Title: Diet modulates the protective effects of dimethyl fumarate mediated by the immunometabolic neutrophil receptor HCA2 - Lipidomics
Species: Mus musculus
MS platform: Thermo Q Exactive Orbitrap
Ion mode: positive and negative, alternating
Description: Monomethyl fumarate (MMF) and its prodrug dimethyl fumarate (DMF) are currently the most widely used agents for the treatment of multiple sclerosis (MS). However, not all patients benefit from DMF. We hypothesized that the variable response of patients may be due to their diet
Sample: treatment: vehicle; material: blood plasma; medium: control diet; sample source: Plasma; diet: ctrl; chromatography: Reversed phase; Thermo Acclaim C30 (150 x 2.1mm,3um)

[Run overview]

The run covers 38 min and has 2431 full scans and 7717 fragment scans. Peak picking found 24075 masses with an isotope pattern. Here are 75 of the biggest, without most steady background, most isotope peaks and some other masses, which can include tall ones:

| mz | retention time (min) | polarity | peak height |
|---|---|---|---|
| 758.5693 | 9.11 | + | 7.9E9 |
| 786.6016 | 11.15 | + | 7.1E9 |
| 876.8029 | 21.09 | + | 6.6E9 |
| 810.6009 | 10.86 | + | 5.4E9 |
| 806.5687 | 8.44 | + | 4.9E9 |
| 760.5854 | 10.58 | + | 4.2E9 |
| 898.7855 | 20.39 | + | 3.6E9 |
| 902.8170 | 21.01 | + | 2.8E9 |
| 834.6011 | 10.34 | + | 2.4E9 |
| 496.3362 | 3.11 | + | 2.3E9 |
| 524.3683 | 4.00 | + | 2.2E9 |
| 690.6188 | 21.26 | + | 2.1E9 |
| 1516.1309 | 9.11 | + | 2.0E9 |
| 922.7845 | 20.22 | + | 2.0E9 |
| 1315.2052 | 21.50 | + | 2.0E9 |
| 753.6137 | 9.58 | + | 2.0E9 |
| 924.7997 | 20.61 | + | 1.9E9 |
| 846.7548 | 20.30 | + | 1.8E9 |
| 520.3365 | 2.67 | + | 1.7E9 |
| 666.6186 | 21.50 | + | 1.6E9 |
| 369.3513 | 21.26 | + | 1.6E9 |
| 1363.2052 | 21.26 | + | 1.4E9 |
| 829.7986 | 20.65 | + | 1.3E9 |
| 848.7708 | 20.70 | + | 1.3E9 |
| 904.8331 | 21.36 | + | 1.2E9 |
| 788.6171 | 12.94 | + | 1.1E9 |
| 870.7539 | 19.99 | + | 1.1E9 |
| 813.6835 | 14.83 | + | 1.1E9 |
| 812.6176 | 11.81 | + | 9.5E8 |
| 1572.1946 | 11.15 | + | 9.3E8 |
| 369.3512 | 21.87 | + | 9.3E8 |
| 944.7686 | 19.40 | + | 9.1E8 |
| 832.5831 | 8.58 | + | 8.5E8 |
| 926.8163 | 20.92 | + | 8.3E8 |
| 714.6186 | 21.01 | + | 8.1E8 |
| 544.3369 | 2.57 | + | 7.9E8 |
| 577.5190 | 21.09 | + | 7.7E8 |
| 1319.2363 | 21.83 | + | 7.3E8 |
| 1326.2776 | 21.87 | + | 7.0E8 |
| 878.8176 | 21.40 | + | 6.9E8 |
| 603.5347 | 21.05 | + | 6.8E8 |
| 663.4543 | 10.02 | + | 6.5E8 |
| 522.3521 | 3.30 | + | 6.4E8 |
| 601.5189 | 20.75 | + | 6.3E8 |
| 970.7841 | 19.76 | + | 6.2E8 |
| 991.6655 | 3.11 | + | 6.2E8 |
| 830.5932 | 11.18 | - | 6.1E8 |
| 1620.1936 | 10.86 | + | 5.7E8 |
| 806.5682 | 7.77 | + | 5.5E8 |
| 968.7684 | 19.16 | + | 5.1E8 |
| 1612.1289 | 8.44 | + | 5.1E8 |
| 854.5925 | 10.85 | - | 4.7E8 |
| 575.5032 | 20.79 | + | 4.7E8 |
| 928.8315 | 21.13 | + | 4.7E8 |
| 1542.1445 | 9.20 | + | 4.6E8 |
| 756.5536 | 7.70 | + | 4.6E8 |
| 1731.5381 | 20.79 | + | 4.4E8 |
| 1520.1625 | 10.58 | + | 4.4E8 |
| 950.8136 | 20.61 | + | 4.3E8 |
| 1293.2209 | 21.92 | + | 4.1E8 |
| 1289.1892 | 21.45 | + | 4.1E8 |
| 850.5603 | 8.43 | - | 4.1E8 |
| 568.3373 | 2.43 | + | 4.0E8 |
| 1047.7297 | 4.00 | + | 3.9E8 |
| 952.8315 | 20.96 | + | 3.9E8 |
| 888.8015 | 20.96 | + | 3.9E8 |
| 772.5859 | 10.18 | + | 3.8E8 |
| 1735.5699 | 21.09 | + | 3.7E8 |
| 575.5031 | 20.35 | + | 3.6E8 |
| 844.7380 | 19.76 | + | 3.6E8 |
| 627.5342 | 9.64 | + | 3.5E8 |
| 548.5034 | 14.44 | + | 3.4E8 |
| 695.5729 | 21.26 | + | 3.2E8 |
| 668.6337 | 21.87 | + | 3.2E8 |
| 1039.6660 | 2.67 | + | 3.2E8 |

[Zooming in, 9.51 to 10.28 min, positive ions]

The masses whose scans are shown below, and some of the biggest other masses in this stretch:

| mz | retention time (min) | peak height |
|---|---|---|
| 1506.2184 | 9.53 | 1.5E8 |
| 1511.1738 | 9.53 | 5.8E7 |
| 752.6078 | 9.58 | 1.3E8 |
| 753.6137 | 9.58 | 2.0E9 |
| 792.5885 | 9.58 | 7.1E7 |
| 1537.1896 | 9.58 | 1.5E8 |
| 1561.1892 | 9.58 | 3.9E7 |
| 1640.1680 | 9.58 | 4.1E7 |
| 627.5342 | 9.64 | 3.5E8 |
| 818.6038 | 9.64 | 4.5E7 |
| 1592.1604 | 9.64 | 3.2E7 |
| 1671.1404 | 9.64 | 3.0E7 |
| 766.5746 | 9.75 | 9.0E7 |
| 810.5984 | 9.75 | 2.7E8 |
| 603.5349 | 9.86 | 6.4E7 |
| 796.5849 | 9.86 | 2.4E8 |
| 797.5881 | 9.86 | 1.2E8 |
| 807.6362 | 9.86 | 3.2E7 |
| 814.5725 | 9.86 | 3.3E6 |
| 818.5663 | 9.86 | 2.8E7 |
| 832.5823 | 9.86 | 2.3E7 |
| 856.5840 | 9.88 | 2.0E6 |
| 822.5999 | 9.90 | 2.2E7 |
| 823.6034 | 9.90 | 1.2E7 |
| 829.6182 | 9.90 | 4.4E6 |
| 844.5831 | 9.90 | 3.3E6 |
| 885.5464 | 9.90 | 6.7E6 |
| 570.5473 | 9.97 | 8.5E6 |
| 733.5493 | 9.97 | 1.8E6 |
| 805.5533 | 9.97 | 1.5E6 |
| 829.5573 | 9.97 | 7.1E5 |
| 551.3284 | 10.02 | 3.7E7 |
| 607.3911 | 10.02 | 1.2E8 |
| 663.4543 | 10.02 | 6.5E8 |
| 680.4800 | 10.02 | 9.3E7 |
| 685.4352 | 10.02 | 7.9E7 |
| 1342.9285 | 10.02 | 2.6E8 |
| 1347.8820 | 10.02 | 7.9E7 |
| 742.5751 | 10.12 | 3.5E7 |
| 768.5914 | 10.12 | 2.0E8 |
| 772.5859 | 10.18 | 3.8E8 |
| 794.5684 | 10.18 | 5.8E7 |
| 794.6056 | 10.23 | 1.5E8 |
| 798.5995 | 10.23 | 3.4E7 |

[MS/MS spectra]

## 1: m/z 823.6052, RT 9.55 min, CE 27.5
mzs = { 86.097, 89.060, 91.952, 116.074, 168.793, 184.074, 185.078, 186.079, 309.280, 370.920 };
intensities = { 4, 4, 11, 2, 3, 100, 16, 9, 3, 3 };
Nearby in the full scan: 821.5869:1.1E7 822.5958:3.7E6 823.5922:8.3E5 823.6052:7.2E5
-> Tentative composition C47H85NO8P+. The spectrum may be mixed.

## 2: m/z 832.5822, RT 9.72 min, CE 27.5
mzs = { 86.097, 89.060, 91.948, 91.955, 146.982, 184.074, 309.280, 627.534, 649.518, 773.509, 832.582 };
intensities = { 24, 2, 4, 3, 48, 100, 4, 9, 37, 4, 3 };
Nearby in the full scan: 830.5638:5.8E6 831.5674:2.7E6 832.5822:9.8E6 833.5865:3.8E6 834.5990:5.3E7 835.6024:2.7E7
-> Ion formula C46H84NNaO8P+; adduct and structure open. Class: Glycerophospholipids.
Fragment ions: 86.097 C5H12N+; 146.982 C2H5NaO4P+; 773.509 C43H75NaO8P+; 832.582 C46H84NNaO8P+ precursor

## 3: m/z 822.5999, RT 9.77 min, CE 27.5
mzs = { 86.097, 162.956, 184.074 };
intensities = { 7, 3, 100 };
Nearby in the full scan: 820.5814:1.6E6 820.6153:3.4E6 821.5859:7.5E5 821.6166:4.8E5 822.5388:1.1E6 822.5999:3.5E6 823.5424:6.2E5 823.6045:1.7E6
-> Ion formula C47H85NO8P+; adduct and structure open. Class: Glycerophospholipids.
Fragment ions: 86.097 C5H12N+; 184.074 C5H15NO4P+

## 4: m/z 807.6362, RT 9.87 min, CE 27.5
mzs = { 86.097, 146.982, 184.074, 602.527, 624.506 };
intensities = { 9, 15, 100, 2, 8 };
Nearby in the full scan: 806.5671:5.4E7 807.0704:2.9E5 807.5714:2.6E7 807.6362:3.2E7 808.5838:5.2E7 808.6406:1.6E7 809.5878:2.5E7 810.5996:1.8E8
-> A weak lead: SM 42:5;O2, C47H87N2O6P, [M+H]+.
Fragment ions: 86.097 C5H12N+; 184.074 C5H15NO4P+

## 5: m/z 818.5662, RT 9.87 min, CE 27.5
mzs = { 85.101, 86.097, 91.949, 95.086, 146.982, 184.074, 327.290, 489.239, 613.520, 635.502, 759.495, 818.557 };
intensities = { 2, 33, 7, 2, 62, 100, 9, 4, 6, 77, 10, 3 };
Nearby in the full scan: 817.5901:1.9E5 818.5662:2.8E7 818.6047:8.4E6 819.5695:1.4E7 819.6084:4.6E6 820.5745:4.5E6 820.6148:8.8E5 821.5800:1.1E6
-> Ion formula C45H82NNaO8P+; adduct and structure open. Class: Glycerophospholipids.
Fragment ions: 86.097 C5H12N+; 146.982 C2H5NaO4P+; 327.290 C20H39O3+; 759.495 C42H73NaO8P+

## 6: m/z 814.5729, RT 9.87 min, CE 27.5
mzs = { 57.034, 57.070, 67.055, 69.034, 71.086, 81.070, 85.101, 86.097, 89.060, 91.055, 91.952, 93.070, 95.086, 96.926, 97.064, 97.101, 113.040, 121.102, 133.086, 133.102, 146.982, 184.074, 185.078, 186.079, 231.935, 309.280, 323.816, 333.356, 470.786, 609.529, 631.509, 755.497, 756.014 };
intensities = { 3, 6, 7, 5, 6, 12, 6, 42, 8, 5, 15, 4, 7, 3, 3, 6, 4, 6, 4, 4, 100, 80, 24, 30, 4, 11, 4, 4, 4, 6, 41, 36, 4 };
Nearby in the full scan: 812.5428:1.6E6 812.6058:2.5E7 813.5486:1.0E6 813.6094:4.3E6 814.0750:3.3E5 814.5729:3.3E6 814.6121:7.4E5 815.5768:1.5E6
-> A weak lead: PC O-38:6, C46H82NO7P, [M+Na]+. This scan alone may not settle the call.
Fragment ions: 57.070 C4H9+; 67.055 C5H7+; 69.034 C4H5O+; 71.086 C5H11+; 81.070 C6H9+; 85.101 C6H13+; 86.097 C5H12N+; 91.055 C7H7+; 93.070 C7H9+; 95.086 C7H11+; 97.101 C7H13+; 121.102 C9H13+; 133.102 C10H13+; 146.982 C2H5NaO4P+; 755.497 C43H73NaO7P+

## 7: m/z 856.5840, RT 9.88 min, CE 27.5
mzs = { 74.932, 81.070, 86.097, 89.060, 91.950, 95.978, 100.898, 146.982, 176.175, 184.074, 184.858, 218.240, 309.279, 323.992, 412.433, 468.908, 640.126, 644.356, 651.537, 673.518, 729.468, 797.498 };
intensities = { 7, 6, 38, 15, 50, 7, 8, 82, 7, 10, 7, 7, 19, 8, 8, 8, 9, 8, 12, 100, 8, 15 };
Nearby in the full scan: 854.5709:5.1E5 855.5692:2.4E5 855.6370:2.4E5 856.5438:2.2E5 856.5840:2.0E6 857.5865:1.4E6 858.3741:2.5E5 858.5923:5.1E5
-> Ion C48H84NNaO8P+, likely [M+Na]+ of C48H84NO8P; structure open. Class: Glycerophospholipids.
Fragment ions: 81.070 C6H9+; 86.097 C5H12N+; 146.982 C2H5NaO4P+

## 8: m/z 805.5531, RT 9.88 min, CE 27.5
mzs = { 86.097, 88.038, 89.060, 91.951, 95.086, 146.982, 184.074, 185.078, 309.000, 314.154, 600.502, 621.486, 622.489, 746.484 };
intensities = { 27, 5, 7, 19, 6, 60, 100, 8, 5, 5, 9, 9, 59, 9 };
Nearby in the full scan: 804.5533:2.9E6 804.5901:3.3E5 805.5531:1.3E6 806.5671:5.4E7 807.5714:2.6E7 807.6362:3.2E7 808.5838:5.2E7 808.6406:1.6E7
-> Probably PC 38:7, C46H78NO8P, as [M+H]+. What was isolated is the M+1 isotope of that ion.

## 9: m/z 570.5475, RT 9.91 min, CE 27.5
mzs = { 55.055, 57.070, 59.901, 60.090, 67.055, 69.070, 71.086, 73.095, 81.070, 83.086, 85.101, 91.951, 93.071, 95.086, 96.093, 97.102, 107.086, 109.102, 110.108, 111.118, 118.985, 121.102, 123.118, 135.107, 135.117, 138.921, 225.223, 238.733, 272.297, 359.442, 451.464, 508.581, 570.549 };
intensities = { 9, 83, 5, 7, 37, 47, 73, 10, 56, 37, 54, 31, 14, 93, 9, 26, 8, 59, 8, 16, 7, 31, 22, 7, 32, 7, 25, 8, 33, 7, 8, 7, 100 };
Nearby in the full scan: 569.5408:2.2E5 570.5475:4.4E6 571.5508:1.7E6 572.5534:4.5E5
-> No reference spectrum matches. Tentative formulas, best first: C35H72NO4+, score 0.76. Under C35H72NO4+: fragment formulas: 272.297 C17H38NO+, 225.223 C15H29O+, 135.117 C10H15+, 123.118 C9H15+, 121.102 C9H13+, 111.118 C8H15+, 109.102 C8H13+, 107.086 C8H11+, 97.102 C7H13+, 95.086 C7H11+, 93.071 C7H9+, 85.101 C6H13+, 83.086 C6H11+, 81.070 C6H9+, 71.086 C5H11+, 69.070 C5H9+, 67.055 C5H7+, 57.070 C4H9+, 55.055 C4H7+.

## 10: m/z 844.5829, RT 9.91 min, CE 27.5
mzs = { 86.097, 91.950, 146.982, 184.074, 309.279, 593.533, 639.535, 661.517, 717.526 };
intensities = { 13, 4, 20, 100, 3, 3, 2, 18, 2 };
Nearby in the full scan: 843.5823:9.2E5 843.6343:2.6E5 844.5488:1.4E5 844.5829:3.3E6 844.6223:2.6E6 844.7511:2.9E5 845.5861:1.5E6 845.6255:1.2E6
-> Tentative composition C49H83NO8P+.
Fragment ions: 86.097 C5H12N+; 184.074 C5H15NO4P+

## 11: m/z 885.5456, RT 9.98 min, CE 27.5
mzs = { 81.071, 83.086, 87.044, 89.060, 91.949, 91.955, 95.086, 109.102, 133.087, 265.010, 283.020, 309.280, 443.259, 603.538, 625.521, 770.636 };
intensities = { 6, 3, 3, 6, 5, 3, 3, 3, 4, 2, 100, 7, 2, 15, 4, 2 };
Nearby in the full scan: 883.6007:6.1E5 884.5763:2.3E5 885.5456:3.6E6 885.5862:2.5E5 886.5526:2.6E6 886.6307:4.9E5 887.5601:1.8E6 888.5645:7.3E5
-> Ion C45H83NaO13P+, likely [M+Na]+ of C45H83O13P; structure open.
Fragment ions: 81.071 C6H9+; 283.020 C6H13NaO9P+; 309.280 C20H37O2+

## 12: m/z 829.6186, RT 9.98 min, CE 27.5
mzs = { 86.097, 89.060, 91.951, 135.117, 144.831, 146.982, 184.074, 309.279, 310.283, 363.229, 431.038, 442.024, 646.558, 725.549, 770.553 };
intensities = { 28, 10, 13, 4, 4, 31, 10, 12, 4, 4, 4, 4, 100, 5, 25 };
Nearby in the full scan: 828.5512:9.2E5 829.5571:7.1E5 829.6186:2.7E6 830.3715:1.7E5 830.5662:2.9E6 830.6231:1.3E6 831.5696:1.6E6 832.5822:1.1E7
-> Comes out with scan 4, and the two masses fit one molecule, C47H87N2O6P, as [M+H]+ there and [M+Na]+ here. Lipid SM 42:5;O2 (C47H87N2O6P, [M+Na]+); chains and positions are not fixed.
Fragment ions: 86.097 C5H12N+; 135.117 C10H15+; 146.982 C2H5NaO4P+; 770.553 C44H78NNaO6P+

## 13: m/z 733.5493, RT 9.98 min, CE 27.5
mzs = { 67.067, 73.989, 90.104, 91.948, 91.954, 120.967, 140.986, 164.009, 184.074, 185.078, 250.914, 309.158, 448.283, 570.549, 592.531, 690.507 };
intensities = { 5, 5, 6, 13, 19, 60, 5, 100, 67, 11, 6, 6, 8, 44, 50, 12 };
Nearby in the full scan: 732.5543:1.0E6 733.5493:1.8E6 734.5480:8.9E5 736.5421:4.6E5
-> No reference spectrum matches. No confident formula. Precursor loses C2H8NO4P to 592.531. Small ions: 90.104 C3H12N3+.

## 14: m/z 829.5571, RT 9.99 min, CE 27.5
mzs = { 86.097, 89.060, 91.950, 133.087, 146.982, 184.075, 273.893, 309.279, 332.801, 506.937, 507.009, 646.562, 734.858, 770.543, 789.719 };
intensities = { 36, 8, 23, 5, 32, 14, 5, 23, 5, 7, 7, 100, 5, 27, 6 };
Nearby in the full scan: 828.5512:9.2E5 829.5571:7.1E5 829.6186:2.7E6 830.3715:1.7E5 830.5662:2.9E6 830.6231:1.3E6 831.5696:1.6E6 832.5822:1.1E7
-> Tentative composition C46H80NNaO8P+. What was isolated is the M+1 isotope of that ion. The spectrum may be mixed.

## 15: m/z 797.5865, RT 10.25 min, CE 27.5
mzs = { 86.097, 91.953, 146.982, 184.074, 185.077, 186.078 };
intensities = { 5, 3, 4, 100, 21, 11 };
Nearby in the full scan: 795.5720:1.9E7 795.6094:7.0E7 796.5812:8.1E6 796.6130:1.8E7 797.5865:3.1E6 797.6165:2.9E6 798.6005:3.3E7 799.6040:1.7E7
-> Tentative composition C45H83NO8P+. The spectrum may be mixed.

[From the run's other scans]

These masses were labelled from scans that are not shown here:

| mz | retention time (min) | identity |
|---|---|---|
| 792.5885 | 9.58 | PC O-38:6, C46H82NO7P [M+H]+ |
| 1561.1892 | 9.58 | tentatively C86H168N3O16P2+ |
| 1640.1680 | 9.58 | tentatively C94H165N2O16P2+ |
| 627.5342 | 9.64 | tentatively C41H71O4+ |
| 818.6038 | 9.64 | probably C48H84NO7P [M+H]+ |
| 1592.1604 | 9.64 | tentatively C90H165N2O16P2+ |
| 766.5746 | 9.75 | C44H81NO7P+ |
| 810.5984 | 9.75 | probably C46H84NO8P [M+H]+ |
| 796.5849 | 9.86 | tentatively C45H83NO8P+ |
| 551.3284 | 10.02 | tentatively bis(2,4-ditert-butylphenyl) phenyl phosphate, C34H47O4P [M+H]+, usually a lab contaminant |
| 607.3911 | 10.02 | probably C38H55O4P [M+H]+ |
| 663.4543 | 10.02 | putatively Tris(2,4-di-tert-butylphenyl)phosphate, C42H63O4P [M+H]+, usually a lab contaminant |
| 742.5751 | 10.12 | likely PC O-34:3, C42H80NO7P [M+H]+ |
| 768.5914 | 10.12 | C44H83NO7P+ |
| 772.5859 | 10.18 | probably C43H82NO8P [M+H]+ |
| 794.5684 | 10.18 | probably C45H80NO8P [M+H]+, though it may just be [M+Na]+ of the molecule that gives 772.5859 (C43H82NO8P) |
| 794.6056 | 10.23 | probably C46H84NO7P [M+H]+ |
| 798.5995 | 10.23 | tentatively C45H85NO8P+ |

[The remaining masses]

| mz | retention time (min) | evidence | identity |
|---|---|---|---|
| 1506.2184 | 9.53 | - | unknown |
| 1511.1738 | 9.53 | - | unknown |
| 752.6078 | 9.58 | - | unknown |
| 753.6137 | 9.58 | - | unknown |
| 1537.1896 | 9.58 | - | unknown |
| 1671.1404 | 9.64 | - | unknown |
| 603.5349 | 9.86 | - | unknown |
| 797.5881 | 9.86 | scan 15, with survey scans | probably an isotope peak of 796.5849 |
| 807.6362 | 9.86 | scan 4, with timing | probably [M+H]+ of the molecule that gives 829.6182 (SM 42:5;O2) |
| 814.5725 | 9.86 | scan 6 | tentatively PC O-38:6, C46H82NO7P [M+Na]+ |
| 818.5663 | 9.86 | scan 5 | C45H82NNaO8P+ |
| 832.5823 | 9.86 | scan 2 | C46H84NNaO8P+ |
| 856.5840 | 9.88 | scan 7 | probably C48H84NO8P [M+Na]+ |
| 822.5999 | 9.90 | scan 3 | C47H85NO8P+ |
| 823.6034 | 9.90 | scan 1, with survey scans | probably an isotope peak of 822.5999 |
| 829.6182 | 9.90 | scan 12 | SM 42:5;O2, C47H87N2O6P [M+Na]+ |
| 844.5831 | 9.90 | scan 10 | tentatively C49H83NO8P+ |
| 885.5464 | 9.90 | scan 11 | probably C45H83O13P [M+Na]+ |
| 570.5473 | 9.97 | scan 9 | unknown |
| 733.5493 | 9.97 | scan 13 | unknown |
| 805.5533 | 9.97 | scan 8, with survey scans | probably an isotope peak of 804.5526 |
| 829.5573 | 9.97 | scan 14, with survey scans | probably an isotope peak of 828.5496 |
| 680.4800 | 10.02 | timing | probably [M+NH4]+ of the molecule that gives 663.4543 (putatively Tris(2,4-di-tert-butylphenyl)phosphate), usually a lab contaminant |
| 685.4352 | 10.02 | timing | probably [M+Na]+ of the molecule that gives 663.4543 (putatively Tris(2,4-di-tert-butylphenyl)phosphate), usually a lab contaminant |
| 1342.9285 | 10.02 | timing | probably [2M+NH4]+ of the molecule that gives 663.4543 (putatively Tris(2,4-di-tert-butylphenyl)phosphate), usually a lab contaminant |
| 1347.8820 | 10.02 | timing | probably [2M+Na]+ of the molecule that gives 663.4543 (putatively Tris(2,4-di-tert-butylphenyl)phosphate), usually a lab contaminant |

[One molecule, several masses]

- At 9.90 min, 2 masses probably come from one molecule, SM 42:5;O2 (C47H87N2O6P): 829.6182 [M+Na]+ and 807.6362 [M+H]+.
- At 10.02 min, 5 masses probably come from one molecule, putatively Tris(2,4-di-tert-butylphenyl)phosphate (C42H63O4P), usually a lab contaminant: 663.4543 [M+H]+, 685.4352 [M+Na]+, 680.4800 [M+NH4]+, 1347.8820 [2M+Na]+ and 1342.9285 [2M+NH4]+.